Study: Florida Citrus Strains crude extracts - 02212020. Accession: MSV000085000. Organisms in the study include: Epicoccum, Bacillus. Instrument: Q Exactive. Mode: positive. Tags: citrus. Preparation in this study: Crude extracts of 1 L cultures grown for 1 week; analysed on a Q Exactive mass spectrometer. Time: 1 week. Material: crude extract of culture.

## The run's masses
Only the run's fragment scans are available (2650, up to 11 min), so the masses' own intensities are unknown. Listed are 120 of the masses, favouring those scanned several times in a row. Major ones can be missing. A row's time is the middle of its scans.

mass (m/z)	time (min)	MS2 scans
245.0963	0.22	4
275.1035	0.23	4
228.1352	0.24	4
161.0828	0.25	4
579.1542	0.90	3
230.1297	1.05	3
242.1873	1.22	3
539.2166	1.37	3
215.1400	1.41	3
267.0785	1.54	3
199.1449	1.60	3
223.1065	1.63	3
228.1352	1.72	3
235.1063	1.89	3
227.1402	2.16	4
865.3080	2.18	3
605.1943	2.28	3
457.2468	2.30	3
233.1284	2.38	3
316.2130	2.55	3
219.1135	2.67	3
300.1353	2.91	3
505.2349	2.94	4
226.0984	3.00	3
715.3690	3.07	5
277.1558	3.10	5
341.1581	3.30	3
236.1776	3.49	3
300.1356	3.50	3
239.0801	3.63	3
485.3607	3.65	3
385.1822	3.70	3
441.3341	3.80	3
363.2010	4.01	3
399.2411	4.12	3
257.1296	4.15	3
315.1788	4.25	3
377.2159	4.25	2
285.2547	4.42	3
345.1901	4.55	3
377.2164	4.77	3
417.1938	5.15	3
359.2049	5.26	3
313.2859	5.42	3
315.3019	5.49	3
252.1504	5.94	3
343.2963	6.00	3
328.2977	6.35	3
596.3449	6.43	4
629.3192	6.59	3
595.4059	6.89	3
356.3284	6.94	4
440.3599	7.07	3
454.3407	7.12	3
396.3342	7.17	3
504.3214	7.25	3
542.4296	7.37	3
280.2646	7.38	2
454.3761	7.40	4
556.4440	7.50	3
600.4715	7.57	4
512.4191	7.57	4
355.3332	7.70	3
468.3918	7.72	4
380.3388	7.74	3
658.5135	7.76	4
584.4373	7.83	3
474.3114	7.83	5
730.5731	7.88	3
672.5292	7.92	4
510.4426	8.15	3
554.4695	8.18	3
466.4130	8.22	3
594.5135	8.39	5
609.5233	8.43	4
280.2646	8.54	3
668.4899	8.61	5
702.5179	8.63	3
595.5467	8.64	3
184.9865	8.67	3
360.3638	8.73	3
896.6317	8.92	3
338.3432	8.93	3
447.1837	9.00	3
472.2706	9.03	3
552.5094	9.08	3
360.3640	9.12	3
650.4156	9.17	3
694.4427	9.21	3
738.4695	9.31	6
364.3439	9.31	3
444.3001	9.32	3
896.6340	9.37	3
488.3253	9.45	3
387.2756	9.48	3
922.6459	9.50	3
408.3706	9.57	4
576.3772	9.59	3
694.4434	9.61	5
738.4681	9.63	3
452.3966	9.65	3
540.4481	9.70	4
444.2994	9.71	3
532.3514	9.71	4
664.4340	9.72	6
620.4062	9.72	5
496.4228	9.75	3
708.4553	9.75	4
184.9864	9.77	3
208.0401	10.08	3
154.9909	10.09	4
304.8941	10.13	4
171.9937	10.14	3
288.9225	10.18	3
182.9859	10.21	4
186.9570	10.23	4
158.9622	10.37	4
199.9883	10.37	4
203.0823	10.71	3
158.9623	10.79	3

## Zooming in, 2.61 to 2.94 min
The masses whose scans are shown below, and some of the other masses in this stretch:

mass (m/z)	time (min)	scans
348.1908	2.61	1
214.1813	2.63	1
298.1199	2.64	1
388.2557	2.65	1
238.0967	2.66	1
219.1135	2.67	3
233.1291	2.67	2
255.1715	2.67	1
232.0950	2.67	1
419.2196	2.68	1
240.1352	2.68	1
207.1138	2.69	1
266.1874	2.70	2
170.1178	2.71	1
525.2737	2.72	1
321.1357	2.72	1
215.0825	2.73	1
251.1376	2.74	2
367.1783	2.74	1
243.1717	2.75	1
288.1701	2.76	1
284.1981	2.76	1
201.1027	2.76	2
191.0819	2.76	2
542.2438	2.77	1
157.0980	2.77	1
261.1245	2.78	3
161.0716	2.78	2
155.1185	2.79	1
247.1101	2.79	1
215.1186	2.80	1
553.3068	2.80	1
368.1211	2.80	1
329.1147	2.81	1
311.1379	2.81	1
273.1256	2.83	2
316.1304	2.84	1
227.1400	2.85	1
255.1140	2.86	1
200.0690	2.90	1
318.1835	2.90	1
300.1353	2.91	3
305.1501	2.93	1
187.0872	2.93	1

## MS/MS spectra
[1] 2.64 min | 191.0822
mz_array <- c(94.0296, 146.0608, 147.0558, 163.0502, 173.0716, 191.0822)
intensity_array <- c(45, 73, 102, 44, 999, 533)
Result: Composition C10H11N2O2+; not identified further. Confidence 1.00.
Peak formulas, by exact mass:
191.0822 precursor
173.0716 C10H9N2O+ loss of H2O
163.0502 C8H7N2O2+ loss of C2H4
147.0558 C8H7N2O+ loss of C2H4O
146.0608 C9H8NO+ loss of CH3NO
94.0296 C5H4NO+ loss of C5H7NO

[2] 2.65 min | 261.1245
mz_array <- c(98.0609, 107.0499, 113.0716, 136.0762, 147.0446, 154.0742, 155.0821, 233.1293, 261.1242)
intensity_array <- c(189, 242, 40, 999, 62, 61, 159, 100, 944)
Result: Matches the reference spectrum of cyclo(tyrosyl-prolyl). Formula C14H16N2O3, ion [M+H]+, structure O=C1NC(Cc2ccc(O)cc2)C(=O)N2CCCC12.
Peak formulas, by exact mass:
261.1242 precursor
233.1293 C13H17N2O2+ loss of CO
155.0821 C7H11N2O2+ from *C1NC(=O)C2CCCN2C1=O
147.0446 C9H7O2+ loss of C5H10N2O
136.0762 C8H10NO+ tyrosine immonium
113.0716 C5H9N2O+ loss of C9H8O2
107.0499 C7H7O+ hydroxybenzyl
98.0609 C5H8NO+ loss of C9H9NO2

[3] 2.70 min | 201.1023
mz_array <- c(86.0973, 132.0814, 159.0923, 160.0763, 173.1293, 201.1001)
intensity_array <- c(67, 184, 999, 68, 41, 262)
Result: Composition C12H13N2O+; not identified further. Confidence 0.99.
Peak formulas, by exact mass:
160.0763 C10H10NO+ loss of C2H3N
159.0923 C10H11N2+ loss of C2H2O
132.0814 C9H10N+ loss of C3H3NO

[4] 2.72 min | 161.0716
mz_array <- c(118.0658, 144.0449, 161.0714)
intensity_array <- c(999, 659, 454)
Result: C9H9N2O+; most likely C9H8N2O as [M+H]+. No structure assigned. Confidence 1.00. Class: Indoles and derivatives.
Peak formulas, by exact mass:
161.0714 precursor
144.0449 C9H6NO+ loss of NH3
118.0658 C8H8N+ loss of HNCO
Structure candidates for C9H8N2O [M+H]+, most likely first:
1H-indole-3-carboxamide, NC(=O)c1c[nH]c2ccccc12, p=0.19
not listed, p=0.81

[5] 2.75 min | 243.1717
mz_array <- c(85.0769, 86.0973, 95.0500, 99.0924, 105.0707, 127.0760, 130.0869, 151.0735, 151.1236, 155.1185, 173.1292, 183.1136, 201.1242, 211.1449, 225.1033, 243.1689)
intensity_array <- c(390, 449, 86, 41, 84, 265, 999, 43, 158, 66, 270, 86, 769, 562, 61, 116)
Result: C12H23N2O3+; most likely C12H22N2O3 as [M+H]+. No structure assigned. Confidence 0.71. Class: Carboxylic acids and derivatives.
Peak formulas, by exact mass:
243.1689 precursor
211.1449 C11H19N2O2+ loss of CH4O
201.1242 C9H17N2O3+ loss of C3H6
183.1136 C9H15N2O2+ loss of C3H8O
173.1292 C8H17N2O2+ loss of C4H6O
155.1185 C8H15N2O+ loss of C4H8O2
151.1236 C9H15N2+ loss of C3H8O3
130.0869 C6H12NO2+ loss of C6H11NO
127.0760 C7H11O2+ loss of C5H12N2O
105.0707 C8H9+
99.0924 C5H11N2+ loss of C7H12O3
95.0500 C6H7O+ loss of C6H16N2O2
86.0973 C5H12N+ loss of C7H11NO3
85.0769 C4H9N2+ loss of C8H14O3

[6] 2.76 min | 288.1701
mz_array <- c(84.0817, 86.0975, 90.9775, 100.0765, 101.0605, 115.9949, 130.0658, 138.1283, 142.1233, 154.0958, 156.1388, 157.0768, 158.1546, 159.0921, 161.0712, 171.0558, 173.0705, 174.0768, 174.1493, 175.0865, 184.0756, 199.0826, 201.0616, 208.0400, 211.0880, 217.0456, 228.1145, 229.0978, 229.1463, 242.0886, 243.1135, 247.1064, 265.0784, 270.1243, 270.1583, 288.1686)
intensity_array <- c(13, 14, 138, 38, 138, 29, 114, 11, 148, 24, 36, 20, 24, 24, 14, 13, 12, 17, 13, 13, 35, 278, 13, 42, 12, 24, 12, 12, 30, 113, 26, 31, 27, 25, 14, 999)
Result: Ion formula probably C14H23N3NaO2+. This ion alone may not settle the call.

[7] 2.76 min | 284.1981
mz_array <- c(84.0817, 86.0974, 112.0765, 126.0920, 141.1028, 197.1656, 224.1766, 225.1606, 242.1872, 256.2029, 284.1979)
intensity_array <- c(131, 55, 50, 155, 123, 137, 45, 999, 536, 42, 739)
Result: Composition C14H26N3O3+; not identified further. Confidence 0.99.
Peak formulas, by exact mass:
284.1979 precursor
256.2029 C13H26N3O2+ loss of CO
242.1872 C12H24N3O2+ loss of C2H2O
225.1606 C12H21N2O2+ loss of C2H5NO
224.1766 C12H22N3O+ loss of C2H4O2
197.1656 C11H21N2O+ loss of C3H5NO2
141.1028 C7H13N2O+ loss of C7H13NO2
126.0920 C7H12NO+ loss of C7H14N2O2
112.0765 C6H10NO+ loss of C8H16N2O2
86.0974 C5H12N+ loss of C9H14N2O3
84.0817 C5H10N+

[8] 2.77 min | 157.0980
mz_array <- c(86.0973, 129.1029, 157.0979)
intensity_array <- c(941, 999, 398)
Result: C7H13N2O2+; most likely C7H12N2O2 as [M+H]+. No structure assigned. Confidence 0.93.
Peak formulas, by exact mass:
157.0979 precursor
129.1029 C6H13N2O+ loss of CO
86.0973 C5H12N+ loss of C2HNO2

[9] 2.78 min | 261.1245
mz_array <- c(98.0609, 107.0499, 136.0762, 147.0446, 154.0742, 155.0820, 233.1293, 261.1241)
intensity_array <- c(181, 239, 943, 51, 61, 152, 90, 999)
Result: Neutral formula C14H16N2O3 ([M+H]+); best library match cyclo(tyrosyl-prolyl), SMILES O=C1NC(Cc2ccc(O)cc2)C(=O)N2CCCC12.
Peak formulas, by exact mass:
261.1241 precursor
233.1293 C13H17N2O2+ loss of CO
155.0820 C7H11N2O2+ from *C1NC(=O)C2CCCN2C1=O
147.0446 C9H7O2+ loss of C5H10N2O
136.0762 C8H10NO+ tyrosine immonium
107.0499 C7H7O+ hydroxybenzyl
98.0609 C5H8NO+ loss of C9H9NO2

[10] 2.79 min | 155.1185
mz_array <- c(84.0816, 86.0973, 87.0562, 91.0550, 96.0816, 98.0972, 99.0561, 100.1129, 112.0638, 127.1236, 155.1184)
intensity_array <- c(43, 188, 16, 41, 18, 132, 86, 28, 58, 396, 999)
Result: Composition C8H15N2O+; not identified further. Confidence 1.00.
Peak formulas, by exact mass:
155.1184 precursor
127.1236 C7H15N2+ loss of CO
100.1129 C6H14N+ loss of C2HNO
99.0561 C4H7N2O+ loss of C4H8
98.0972 C6H12N+ loss of C2H3NO
96.0816 C6H10N+ loss of C2H5NO
91.0550 C7H7+
87.0562 C3H7N2O+ loss of C5H8
86.0973 C5H12N+ loss of C3H3NO
84.0816 C5H10N+ loss of C3H5NO

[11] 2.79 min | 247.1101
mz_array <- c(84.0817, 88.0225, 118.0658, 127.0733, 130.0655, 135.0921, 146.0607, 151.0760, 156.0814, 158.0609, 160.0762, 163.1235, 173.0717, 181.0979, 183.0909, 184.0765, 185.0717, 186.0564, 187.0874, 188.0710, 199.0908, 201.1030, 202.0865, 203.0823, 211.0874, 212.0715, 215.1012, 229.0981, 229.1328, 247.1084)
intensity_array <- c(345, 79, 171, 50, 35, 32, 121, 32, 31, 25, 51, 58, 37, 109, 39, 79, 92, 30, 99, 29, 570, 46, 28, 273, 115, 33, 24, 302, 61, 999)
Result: Fragments with one fitting formula: 156.0814 C11H10N+, 135.0921 C8H11N2+, 118.0658 C8H8N+, 84.0817 C5H10N+. Commonly read as 84.0817 (lysine or pipecolate immonium), though other structures fit.

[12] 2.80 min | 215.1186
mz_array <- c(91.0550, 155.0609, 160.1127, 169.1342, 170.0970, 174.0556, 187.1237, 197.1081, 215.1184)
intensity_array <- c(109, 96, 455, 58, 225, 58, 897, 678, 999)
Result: Composition C13H15N2O+; not identified further. Confidence 0.99.
Peak formulas, by exact mass:
215.1184 precursor
197.1081 C13H13N2+ loss of H2O
187.1237 C12H15N2+ loss of CO
170.0970 C12H12N+ loss of CH3NO
160.1127 C11H14N+ loss of C2HNO
155.0609 C10H7N2+ loss of C3H8O
91.0550 C7H7+ loss of C6H8N2O

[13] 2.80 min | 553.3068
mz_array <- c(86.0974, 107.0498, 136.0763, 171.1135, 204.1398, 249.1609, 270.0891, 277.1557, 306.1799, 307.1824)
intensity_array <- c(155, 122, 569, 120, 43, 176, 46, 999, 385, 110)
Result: Composition C30H41N4O6+; not identified further. Confidence 0.99. Class: Carboxylic acids and derivatives.
Peak formulas, by exact mass:
277.1557 C15H21N2O3+
270.0891 C14H12N3O3+
249.1609 C14H21N2O2+
204.1398 C13H18NO+
171.1135 C8H15N2O2+
136.0763 C8H10NO+
107.0498 C7H7O+
86.0974 C5H12N+

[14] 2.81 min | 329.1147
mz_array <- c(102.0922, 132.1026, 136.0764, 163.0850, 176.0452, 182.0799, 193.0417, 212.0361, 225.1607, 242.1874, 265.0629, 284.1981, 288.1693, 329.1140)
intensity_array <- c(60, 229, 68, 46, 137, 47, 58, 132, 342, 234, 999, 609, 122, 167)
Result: Fragments with one fitting formula: 136.0764 C8H10NO+, 132.1026 C6H14NO2+, 102.0922 C5H12NO+.

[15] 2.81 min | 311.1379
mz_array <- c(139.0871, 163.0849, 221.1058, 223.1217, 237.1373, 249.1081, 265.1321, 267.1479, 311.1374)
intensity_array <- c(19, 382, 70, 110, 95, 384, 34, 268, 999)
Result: Neutral losses: CO2 to 267.1479, C2H2O3 to 237.1373.

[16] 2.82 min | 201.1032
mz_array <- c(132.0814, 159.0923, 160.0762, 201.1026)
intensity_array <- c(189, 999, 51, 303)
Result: Composition C12H13N2O+; not identified further. Confidence 0.99.
Peak formulas, by exact mass:
201.1026 precursor
160.0762 C10H10NO+ loss of C2H3N
159.0923 C10H11N2+ loss of C2H2O
132.0814 C9H10N+ loss of C3H3NO

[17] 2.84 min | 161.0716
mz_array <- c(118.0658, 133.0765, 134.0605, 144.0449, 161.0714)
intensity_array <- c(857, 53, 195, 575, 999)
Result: Composition C9H9N2O+; not identified further. Confidence 1.00. Class: Indoles and derivatives.
Peak formulas, by exact mass:
161.0714 precursor
144.0449 C9H6NO+ loss of NH3
134.0605 C8H8NO+ loss of HCN
133.0765 C8H9N2+ loss of CO
118.0658 C8H8N+ loss of HNCO

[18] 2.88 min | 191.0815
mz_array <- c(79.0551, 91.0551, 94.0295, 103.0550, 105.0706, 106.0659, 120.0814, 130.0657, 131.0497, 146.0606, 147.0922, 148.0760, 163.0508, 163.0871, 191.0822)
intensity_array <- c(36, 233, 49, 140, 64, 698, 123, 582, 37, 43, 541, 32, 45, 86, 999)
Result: Ion formula probably C10H11N2O2+. Confidence 0.64.
Peak formulas, by exact mass:
191.0822 precursor
163.0871 C9H11N2O+ loss of CO
163.0508 C8H7N2O2+ loss of C2H4
148.0760 C9H10NO+ loss of HNCO
147.0922 C9H11N2+ loss of CO2
146.0606 C9H8NO+ loss of CH3NO
131.0497 C9H7O+ loss of CH4N2O
130.0657 C9H8N+ loss of CH3NO2
120.0814 C8H10N+ loss of C2HNO2
106.0659 C7H8N+ loss of C3H3NO2
105.0706 C8H9+ loss of C2H2N2O2
103.0550 C8H7+ loss of C2H4N2O2
94.0295 C5H4NO+ loss of C5H7NO
91.0551 C7H7+ loss of C3H4N2O2
79.0551 C6H7+ loss of C4H4N2O2
Structure candidates for C10H10N2O2 [M+H]+, most likely first:
3-(2-phenylethyl)-4H-1,2,4-oxadiazol-5-one, O=c1[nH]c(CCc2ccccc2)no1, p=0.11
not listed, p=0.89

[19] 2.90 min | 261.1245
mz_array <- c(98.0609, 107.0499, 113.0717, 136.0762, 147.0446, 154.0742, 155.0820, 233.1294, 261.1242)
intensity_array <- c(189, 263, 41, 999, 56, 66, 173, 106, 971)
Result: Neutral formula C14H16N2O3 ([M+H]+); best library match cyclo(tyrosyl-prolyl), SMILES O=C1NC(Cc2ccc(O)cc2)C(=O)N2CCCC12. (Organic acids and derivatives / Carboxylic acids and derivatives).
Peak formulas, by exact mass:
261.1242 precursor
233.1294 C13H17N2O2+ loss of CO
155.0820 C7H11N2O2+ from *C1NC(=O)C2CCCN2C1=O
147.0446 C9H7O2+ loss of C5H10N2O
136.0762 C8H10NO+ tyrosine immonium
113.0717 C5H9N2O+ loss of C9H8O2
107.0499 C7H7O+ hydroxybenzyl
98.0609 C5H8NO+ loss of C9H9NO2

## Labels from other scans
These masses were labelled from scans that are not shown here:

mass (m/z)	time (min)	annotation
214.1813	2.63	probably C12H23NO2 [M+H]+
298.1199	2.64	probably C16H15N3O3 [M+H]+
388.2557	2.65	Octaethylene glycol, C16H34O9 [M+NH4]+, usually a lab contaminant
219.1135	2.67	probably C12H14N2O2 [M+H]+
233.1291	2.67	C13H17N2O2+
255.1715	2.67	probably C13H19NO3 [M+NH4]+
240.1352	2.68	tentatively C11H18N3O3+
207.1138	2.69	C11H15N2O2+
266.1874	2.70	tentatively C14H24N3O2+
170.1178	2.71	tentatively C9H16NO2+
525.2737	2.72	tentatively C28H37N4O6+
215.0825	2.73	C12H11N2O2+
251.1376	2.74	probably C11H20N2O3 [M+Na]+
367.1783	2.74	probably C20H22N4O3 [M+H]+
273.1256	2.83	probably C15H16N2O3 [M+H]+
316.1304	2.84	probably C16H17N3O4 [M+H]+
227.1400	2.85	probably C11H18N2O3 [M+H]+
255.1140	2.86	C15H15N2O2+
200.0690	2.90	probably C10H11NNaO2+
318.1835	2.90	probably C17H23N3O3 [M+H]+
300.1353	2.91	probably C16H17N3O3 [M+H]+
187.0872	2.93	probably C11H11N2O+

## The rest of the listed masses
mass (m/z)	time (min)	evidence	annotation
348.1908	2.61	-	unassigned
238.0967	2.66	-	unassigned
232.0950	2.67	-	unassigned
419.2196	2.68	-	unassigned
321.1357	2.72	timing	probably [2M+H]+ of the molecule that gives 161.0716 (C9H8N2O)
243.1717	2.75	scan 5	probably C12H22N2O3 [M+H]+
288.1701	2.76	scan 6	tentatively C14H23N3NaO2+
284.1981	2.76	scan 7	C14H26N3O3+
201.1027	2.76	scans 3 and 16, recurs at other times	C12H13N2O+ (perhaps background, or a peak's tail)
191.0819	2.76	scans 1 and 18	C10H11N2O2+
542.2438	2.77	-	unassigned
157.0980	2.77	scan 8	probably C7H12N2O2 [M+H]+
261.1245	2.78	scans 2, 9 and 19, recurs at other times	putatively cyclo(tyrosyl-prolyl), C14H16N2O3 [M+H]+ (perhaps background, or a peak's tail)
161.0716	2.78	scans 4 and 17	probably C9H8N2O [M+H]+
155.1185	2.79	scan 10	C8H15N2O+
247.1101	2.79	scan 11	unassigned
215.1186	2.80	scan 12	C13H15N2O+
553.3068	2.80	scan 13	C30H41N4O6+
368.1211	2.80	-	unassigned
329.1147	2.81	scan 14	unassigned
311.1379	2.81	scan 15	unassigned
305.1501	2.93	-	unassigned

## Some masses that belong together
- At 2.78 min, 2 masses probably come from one molecule, C9H8N2O: 161.0716 [M+H]+ and 321.1357 [2M+H]+.